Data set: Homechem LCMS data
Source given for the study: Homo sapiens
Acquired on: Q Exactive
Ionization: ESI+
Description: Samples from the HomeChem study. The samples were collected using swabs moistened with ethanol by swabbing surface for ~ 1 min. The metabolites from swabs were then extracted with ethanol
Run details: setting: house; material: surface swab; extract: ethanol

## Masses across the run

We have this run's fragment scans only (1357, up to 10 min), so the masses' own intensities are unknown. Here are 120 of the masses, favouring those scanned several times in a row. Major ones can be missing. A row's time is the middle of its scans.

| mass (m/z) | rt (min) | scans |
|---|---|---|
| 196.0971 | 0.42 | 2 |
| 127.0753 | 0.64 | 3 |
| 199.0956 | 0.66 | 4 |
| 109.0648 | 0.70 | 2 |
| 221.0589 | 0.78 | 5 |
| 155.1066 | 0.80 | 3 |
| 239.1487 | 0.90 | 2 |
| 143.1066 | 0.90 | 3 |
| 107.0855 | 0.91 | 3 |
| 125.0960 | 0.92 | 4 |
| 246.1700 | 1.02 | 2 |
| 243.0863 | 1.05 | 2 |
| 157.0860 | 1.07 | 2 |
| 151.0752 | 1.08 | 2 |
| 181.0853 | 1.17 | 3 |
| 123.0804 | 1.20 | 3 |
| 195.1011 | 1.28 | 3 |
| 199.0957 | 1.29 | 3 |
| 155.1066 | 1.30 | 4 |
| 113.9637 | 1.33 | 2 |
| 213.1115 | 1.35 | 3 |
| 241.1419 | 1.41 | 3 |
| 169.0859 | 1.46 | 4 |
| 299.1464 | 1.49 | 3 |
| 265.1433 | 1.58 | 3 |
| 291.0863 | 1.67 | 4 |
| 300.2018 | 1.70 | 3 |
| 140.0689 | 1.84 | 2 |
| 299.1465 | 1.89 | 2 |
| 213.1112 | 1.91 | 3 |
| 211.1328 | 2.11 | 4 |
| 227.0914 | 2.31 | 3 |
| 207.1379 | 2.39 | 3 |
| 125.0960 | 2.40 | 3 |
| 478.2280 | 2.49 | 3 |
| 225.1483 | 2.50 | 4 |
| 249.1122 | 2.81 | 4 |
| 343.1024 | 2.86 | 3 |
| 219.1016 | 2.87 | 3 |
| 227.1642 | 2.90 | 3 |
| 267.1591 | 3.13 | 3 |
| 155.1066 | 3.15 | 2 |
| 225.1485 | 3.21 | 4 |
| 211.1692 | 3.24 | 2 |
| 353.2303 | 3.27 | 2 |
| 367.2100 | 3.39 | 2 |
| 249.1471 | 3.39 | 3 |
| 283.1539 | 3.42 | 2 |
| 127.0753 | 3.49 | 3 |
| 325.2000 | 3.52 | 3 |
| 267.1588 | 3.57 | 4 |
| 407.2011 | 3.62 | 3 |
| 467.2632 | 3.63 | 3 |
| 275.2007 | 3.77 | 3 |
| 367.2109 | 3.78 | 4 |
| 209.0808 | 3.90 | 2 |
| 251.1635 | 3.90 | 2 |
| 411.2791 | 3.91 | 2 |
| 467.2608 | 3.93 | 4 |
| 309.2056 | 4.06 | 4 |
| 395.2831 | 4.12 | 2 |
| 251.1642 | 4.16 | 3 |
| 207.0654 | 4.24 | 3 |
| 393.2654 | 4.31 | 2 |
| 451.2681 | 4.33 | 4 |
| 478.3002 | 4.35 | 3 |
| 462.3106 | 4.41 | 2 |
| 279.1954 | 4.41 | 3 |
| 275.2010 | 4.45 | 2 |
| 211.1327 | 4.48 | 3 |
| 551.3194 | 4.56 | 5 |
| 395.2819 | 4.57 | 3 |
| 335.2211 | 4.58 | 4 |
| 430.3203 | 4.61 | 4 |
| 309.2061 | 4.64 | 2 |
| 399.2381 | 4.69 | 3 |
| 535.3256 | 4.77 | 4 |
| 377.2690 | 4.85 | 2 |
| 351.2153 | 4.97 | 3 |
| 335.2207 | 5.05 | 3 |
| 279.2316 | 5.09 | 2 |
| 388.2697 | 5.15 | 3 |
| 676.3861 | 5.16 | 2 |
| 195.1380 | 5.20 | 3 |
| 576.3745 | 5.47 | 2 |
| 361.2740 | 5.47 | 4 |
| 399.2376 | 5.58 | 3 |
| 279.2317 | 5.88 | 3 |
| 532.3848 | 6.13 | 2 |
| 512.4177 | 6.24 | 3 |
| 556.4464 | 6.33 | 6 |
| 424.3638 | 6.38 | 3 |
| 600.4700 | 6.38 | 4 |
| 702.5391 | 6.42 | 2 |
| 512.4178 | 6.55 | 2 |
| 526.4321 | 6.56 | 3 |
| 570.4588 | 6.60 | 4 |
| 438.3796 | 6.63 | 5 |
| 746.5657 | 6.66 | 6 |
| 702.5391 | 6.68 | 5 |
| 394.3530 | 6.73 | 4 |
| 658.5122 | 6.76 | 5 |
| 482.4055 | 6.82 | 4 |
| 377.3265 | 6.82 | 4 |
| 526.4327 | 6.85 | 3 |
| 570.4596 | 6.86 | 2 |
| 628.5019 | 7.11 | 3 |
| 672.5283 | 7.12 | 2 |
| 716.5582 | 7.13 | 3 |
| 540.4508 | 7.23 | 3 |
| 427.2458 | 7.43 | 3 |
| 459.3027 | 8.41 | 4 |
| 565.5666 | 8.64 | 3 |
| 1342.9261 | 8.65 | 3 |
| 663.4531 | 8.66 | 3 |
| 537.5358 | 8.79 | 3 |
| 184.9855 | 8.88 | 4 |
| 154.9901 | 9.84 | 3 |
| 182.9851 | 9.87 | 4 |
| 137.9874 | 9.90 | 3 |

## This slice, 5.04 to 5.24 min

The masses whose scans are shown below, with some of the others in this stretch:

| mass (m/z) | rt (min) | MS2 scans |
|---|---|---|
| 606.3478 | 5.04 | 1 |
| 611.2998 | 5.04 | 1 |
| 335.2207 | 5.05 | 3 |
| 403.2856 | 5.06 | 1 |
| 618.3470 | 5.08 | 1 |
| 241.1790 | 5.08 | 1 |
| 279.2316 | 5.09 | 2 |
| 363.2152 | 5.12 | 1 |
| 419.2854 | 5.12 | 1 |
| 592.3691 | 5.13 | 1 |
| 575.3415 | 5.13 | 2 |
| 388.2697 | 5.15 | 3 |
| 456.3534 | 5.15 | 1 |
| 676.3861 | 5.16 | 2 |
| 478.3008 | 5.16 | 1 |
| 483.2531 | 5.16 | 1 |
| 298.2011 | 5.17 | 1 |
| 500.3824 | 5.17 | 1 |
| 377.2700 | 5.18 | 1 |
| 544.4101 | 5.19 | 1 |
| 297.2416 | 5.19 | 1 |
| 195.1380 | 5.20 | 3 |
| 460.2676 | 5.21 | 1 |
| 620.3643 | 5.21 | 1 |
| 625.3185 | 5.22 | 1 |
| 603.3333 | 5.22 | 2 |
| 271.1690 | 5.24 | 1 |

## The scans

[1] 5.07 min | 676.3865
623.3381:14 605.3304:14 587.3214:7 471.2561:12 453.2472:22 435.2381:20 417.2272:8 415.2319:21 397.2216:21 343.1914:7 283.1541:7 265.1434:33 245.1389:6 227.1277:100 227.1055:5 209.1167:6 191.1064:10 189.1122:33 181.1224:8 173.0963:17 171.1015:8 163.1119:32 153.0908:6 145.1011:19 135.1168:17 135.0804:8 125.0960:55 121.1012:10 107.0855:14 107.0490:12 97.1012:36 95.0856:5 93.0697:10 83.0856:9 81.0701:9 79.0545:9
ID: By mass alone: 171.1015 C9H15O3+, 163.1119 C11H15O+, 145.1011 C11H13+, 135.1168 C10H15+, 135.0804 C9H11O+, 125.0960 C8H13O+, 121.1012 C9H13+, 107.0855 C8H11+, 107.0490 C7H7O+, 97.1012 C7H13+, 95.0856 C7H11+, 93.0697 C7H9+, 83.0856 C6H11+, 81.0701 C6H9+, 79.0545 C6H7+. No formula scored well. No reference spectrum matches.

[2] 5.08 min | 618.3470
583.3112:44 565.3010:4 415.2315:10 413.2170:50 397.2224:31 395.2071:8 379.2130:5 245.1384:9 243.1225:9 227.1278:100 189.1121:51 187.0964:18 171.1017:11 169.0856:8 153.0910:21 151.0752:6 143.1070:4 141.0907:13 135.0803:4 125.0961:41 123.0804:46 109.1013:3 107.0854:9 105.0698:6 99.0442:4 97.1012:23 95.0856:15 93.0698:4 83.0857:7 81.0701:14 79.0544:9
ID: Neutral losses: H2O + NH3 to 583.3112. By mass alone: 171.1017 C9H15O3+, 141.0907 C8H13O2+, 125.0961 C8H13O+, 123.0804 C8H11O+, 107.0854 C8H11+, 105.0698 C8H9+, 97.1012 C7H13+, 95.0856 C7H11+, 83.0857 C6H11+, 81.0701 C6H9+, 79.0544 C6H7+. Candidate ion formulas, none certain: C30H52NO12+ 0.29. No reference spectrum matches.

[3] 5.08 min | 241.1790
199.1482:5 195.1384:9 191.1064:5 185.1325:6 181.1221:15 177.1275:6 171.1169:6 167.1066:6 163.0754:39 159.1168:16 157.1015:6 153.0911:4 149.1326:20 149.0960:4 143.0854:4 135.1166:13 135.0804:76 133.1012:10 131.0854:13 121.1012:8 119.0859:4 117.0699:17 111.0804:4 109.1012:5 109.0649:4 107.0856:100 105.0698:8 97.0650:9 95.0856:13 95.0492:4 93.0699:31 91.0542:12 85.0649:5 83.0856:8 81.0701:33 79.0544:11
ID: Tentatively the lipid FA 12:2;O ethyl ester (C14H24O3, [M+H]+).
Fragment ions:
79.0544 C6H7+ (C8H18O3 lost)
81.0701 C6H9+ (C8H16O3 lost)
83.0856 C6H11+ (C8H14O3 lost)
85.0649 C5H9O+ (C9H16O2 lost)
91.0542 C7H7+
93.0699 C7H9+ (C7H16O3 lost)
95.0856 C7H11+ (C7H14O3 lost)
97.0650 C6H9O+ (C8H16O2 lost)
105.0698 C8H9+
107.0856 C8H11+ (C6H14O3 lost)
109.1012 C8H13+ (C6H12O3 lost)
117.0699 C9H9+
121.1012 C9H13+ (C5H12O3 lost)
131.0854 C10H11+
135.1166 C10H15+ (C4H10O3 lost)
149.1326 C11H17+ (C3H8O3 lost)
157.1015 C12H13+
159.1168 C12H15+
167.1066 C10H15O2+ (C4H10O lost)
171.1169 C13H15+
177.1275 C12H17O+
181.1221 C11H17O2+ (C3H8O lost)
195.1384 C12H19O2+ (C2H6O lost)

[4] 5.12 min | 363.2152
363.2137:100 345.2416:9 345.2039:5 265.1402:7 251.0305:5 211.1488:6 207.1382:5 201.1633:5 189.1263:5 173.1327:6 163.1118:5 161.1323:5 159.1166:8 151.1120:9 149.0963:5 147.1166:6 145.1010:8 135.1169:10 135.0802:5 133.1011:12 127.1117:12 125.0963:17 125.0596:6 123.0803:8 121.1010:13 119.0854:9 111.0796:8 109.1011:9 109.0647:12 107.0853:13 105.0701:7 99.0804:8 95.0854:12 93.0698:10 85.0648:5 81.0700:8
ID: Best ion formula, uncertain: C19H32NaO5+. This ion alone may not settle the call.
Fragment ions:
81.0700 C6H9+
85.0648 C5H9O+
93.0698 C7H9+
95.0854 C7H11+
99.0804 C6H11O+
105.0701 C8H9+
107.0853 C8H11+
109.0647 C7H9O+
109.1011 C8H13+
111.0796 C7H11O+
119.0854 C9H11+
121.1010 C9H13+
123.0803 C8H11O+
125.0596 C7H9O2+
125.0963 C8H13O+
127.1117 C8H15O+
133.1011 C10H13+
135.0802 C9H11O+
135.1169 C10H15+
145.1010 C11H13+
147.1166 C11H15+
149.0963 C10H13O+
151.1120 C10H15O+
159.1166 C12H15+
161.1323 C12H17+
163.1118 C11H15O+
173.1327 C13H17+
201.1633 C15H21+
207.1382 C13H19O2+ (C6H13NaO3 lost)
211.1488 C16H19+
265.1402 C13H22NaO4+ (C6H10O lost)
345.2039 C19H30NaO4+ (H2O lost)
363.2137 C19H32NaO5+ (precursor)

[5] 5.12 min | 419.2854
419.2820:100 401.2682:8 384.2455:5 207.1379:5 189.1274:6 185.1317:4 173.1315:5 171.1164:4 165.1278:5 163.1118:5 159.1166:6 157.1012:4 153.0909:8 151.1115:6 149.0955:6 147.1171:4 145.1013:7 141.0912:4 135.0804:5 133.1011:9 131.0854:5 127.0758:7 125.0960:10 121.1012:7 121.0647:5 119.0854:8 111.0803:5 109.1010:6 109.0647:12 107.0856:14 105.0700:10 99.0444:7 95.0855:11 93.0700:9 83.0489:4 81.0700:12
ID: By mass alone: 171.1164 C13H15+, 165.1278 C11H17O+, 163.1118 C11H15O+, 159.1166 C12H15+, 157.1012 C12H13+, 151.1115 C10H15O+, 147.1171 C11H15+, 145.1013 C11H13+, 141.0912 C8H13O2+, 135.0804 C9H11O+, 133.1011 C10H13+, 131.0854 C10H11+, 127.0758 C7H11O2+, 125.0960 C8H13O+, 121.1012 C9H13+, 121.0647 C8H9O+, 119.0854 C9H11+, 111.0803 C7H11O+, 109.1010 C8H13+, 109.0647 C7H9O+, 107.0856 C8H11+, 105.0700 C8H9+, 99.0444 C5H7O2+, 95.0855 C7H11+, 93.0700 C7H9+, 83.0489 C5H7O+, 81.0700 C6H9+. Candidate ion formulas, none certain: C19H39N4O6+ 0.08. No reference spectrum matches.

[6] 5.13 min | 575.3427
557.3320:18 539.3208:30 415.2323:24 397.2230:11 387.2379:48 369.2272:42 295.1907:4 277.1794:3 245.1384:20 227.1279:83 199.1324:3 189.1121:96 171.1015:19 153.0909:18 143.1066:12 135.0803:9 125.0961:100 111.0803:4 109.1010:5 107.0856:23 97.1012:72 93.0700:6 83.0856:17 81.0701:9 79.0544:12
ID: Best ion formula, uncertain: C29H51O11+.
Fragment ions:
79.0544 C6H7+
81.0701 C6H9+
83.0856 C6H11+
93.0700 C7H9+
97.1012 C7H13+
107.0856 C8H11+
109.1010 C8H13+
111.0803 C7H11O+
125.0961 C8H13O+
135.0803 C9H11O+
143.1066 C8H15O2+
153.0909 C9H13O2+
171.1015 C9H15O3+
189.1121 C9H17O4+
227.1279 C12H19O4+
245.1384 C12H21O5+
369.2272 C20H33O6+
387.2379 C20H35O7+ (C9H16O4 lost)
397.2230 C21H33O7+ (C8H18O4 lost)
415.2323 C21H35O8+ (C8H16O3 lost)
539.3208 C29H47O9+ (2 H2O lost)
557.3320 C29H49O10+ (H2O lost)

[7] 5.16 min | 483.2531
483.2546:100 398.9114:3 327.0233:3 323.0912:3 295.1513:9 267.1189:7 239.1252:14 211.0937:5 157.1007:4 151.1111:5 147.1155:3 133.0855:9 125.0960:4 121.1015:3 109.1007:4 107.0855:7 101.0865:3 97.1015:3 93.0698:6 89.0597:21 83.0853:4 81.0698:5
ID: By mass alone: 157.1007 C12H13+, 125.0960 C8H13O+, 121.1015 C9H13+, 109.1007 C8H13+, 107.0855 C8H11+, 97.1015 C7H13+, 93.0698 C7H9+, 89.0597 C4H9O2+, 83.0853 C6H11+, 81.0698 C6H9+. Commonly read as 89.0597 (polyethylene glycol unit), though other structures fit. No formula scored well. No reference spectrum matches.

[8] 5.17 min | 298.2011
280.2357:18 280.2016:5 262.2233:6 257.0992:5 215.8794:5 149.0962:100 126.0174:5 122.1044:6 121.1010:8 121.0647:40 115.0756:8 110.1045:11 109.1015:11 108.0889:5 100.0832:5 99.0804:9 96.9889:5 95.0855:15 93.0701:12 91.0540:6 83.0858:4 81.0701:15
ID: Best ion formula, uncertain: C16H28NO4+.
Fragment ions:
81.0701 C6H9+
83.0858 C6H11+
91.0540 C7H7+
93.0701 C7H9+
95.0855 C7H11+
99.0804 C6H11O+ (C10H17NO3 lost)
109.1015 C8H13+ (C8H15NO4 lost)
115.0756 C6H11O2+ (C10H17NO2 lost)
121.0647 C8H9O+ (C8H19NO3 lost)
121.1010 C9H13+ (C7H15NO4 lost)
149.0962 C10H13O+ (C6H15NO3 lost)

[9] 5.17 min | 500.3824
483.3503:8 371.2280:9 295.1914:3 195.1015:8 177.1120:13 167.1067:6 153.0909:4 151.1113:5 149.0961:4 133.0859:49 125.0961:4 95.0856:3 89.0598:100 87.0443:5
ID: By mass alone: 133.0859 C6H13O3+, 89.0598 C4H9O2+, 87.0443 C4H7O2+. Commonly read as 133.0859 (polyethylene glycol unit), 89.0598 (polyethylene glycol unit), though other structures fit. No formula scored well. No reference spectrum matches.

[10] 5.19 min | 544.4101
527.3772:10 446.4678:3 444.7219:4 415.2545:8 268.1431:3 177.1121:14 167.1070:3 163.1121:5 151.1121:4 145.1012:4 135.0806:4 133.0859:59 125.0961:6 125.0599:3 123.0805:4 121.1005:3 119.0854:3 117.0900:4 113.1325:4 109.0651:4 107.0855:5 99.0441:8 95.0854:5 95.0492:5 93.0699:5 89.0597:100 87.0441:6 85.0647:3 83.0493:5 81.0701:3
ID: By mass alone: 133.0859 C6H13O3+, 125.0961 C8H13O+, 107.0855 C8H11+, 99.0441 C5H7O2+, 95.0492 C6H7O+, 93.0699 C7H9+, 89.0597 C4H9O2+, 87.0441 C4H7O2+, 83.0493 C5H7O+. Commonly read as 133.0859 (polyethylene glycol unit), 89.0597 (polyethylene glycol unit), though other structures fit. No formula scored well. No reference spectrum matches.

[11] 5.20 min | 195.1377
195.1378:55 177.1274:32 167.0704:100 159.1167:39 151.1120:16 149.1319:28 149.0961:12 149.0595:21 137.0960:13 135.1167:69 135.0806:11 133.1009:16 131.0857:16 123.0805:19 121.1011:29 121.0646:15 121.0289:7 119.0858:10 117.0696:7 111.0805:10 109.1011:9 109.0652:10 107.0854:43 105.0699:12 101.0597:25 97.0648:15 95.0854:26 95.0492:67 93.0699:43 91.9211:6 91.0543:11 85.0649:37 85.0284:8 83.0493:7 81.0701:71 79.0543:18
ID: The ion is C12H19O2+.
Fragment ions:
79.0543 C6H7+ (C6H12O2 lost)
81.0701 C6H9+ (C6H10O2 lost)
83.0493 C5H7O+ (C7H12O lost)
85.0284 C4H5O2+ (C8H14 lost)
85.0649 C5H9O+ (C7H10O lost)
91.0543 C7H7+ (C5H12O2 lost)
93.0699 C7H9+ (C5H10O2 lost)
95.0492 C6H7O+ (C6H12O lost)
95.0854 C7H11+ (C5H8O2 lost)
97.0648 C6H9O+ (C6H10O lost)
101.0597 C5H9O2+ (C7H10 lost)
105.0699 C8H9+ (C4H10O2 lost)
107.0854 C8H11+ (C4H8O2 lost)
109.0652 C7H9O+ (C5H10O lost)
109.1011 C8H13+ (C4H6O2 lost)
111.0805 C7H11O+ (C5H8O lost)
117.0696 C9H9+
119.0858 C9H11+ (C3H8O2 lost)
121.0646 C8H9O+ (C4H10O lost)
121.1011 C9H13+ (C3H6O2 lost)
123.0805 C8H11O+ (C4H8O lost)
131.0857 C10H11+
133.1009 C10H13+ (C2H6O2 lost)
135.0806 C9H11O+ (C3H8O lost)
135.1167 C10H15+ (C2H4O2 lost)
137.0960 C9H13O+ (C3H6O lost)
149.0961 C10H13O+ (C2H6O lost)
149.1319 C11H17+ (CH2O2 lost)
151.1120 C10H15O+ (C2H4O lost)
159.1167 C12H15+ (2 H2O lost)
177.1274 C12H17O+ (H2O lost)
195.1378 C12H19O2+ (precursor)

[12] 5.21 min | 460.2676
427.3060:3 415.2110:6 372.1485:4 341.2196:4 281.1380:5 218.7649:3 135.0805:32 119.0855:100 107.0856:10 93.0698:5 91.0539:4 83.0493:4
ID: Best ion formula, uncertain: C26H38NO6+. A better scan would help confirm this.
Fragment ions:
83.0493 C5H7O+
93.0698 C7H9+
107.0856 C8H11+
119.0855 C9H11+
135.0805 C9H11O+
281.1380 C15H21O5+ (C11H17NO lost)
415.2110 C24H31O6+ (C2H7N lost)

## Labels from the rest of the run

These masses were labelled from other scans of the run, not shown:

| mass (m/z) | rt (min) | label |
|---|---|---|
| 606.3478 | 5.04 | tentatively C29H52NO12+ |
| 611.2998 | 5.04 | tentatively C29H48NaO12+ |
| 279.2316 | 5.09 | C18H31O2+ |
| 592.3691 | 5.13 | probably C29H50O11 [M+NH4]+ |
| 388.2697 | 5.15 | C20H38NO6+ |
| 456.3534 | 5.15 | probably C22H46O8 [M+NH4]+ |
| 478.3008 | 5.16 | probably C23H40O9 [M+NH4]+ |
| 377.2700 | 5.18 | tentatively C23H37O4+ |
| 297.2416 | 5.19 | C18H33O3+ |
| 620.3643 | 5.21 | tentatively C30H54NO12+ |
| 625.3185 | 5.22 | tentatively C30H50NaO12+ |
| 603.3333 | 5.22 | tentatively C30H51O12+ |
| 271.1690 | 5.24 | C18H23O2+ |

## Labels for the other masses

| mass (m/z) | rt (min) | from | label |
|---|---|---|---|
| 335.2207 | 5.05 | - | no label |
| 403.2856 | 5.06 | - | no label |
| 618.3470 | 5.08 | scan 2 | no label |
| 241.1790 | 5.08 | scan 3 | tentatively FA 12:2;O ethyl ester, C14H24O3 [M+H]+ |
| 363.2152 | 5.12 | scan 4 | tentatively C19H32NaO5+ |
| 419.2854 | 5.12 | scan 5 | no label |
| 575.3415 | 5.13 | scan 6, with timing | probably [M+H]+ of the molecule that gives 592.3691 (C29H50O11) |
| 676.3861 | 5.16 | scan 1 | no label |
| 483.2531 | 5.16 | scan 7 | no label |
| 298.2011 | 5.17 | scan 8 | tentatively C16H28NO4+ |
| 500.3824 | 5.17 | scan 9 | no label |
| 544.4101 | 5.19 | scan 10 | no label |
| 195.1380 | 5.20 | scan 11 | C12H19O2+ |
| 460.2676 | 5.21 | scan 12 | tentatively C26H38NO6+ |

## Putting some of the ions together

- At 5.13 min, 2 masses probably come from one molecule, C29H50O11: 592.3691 [M+NH4]+ and 575.3415 [M+H]+.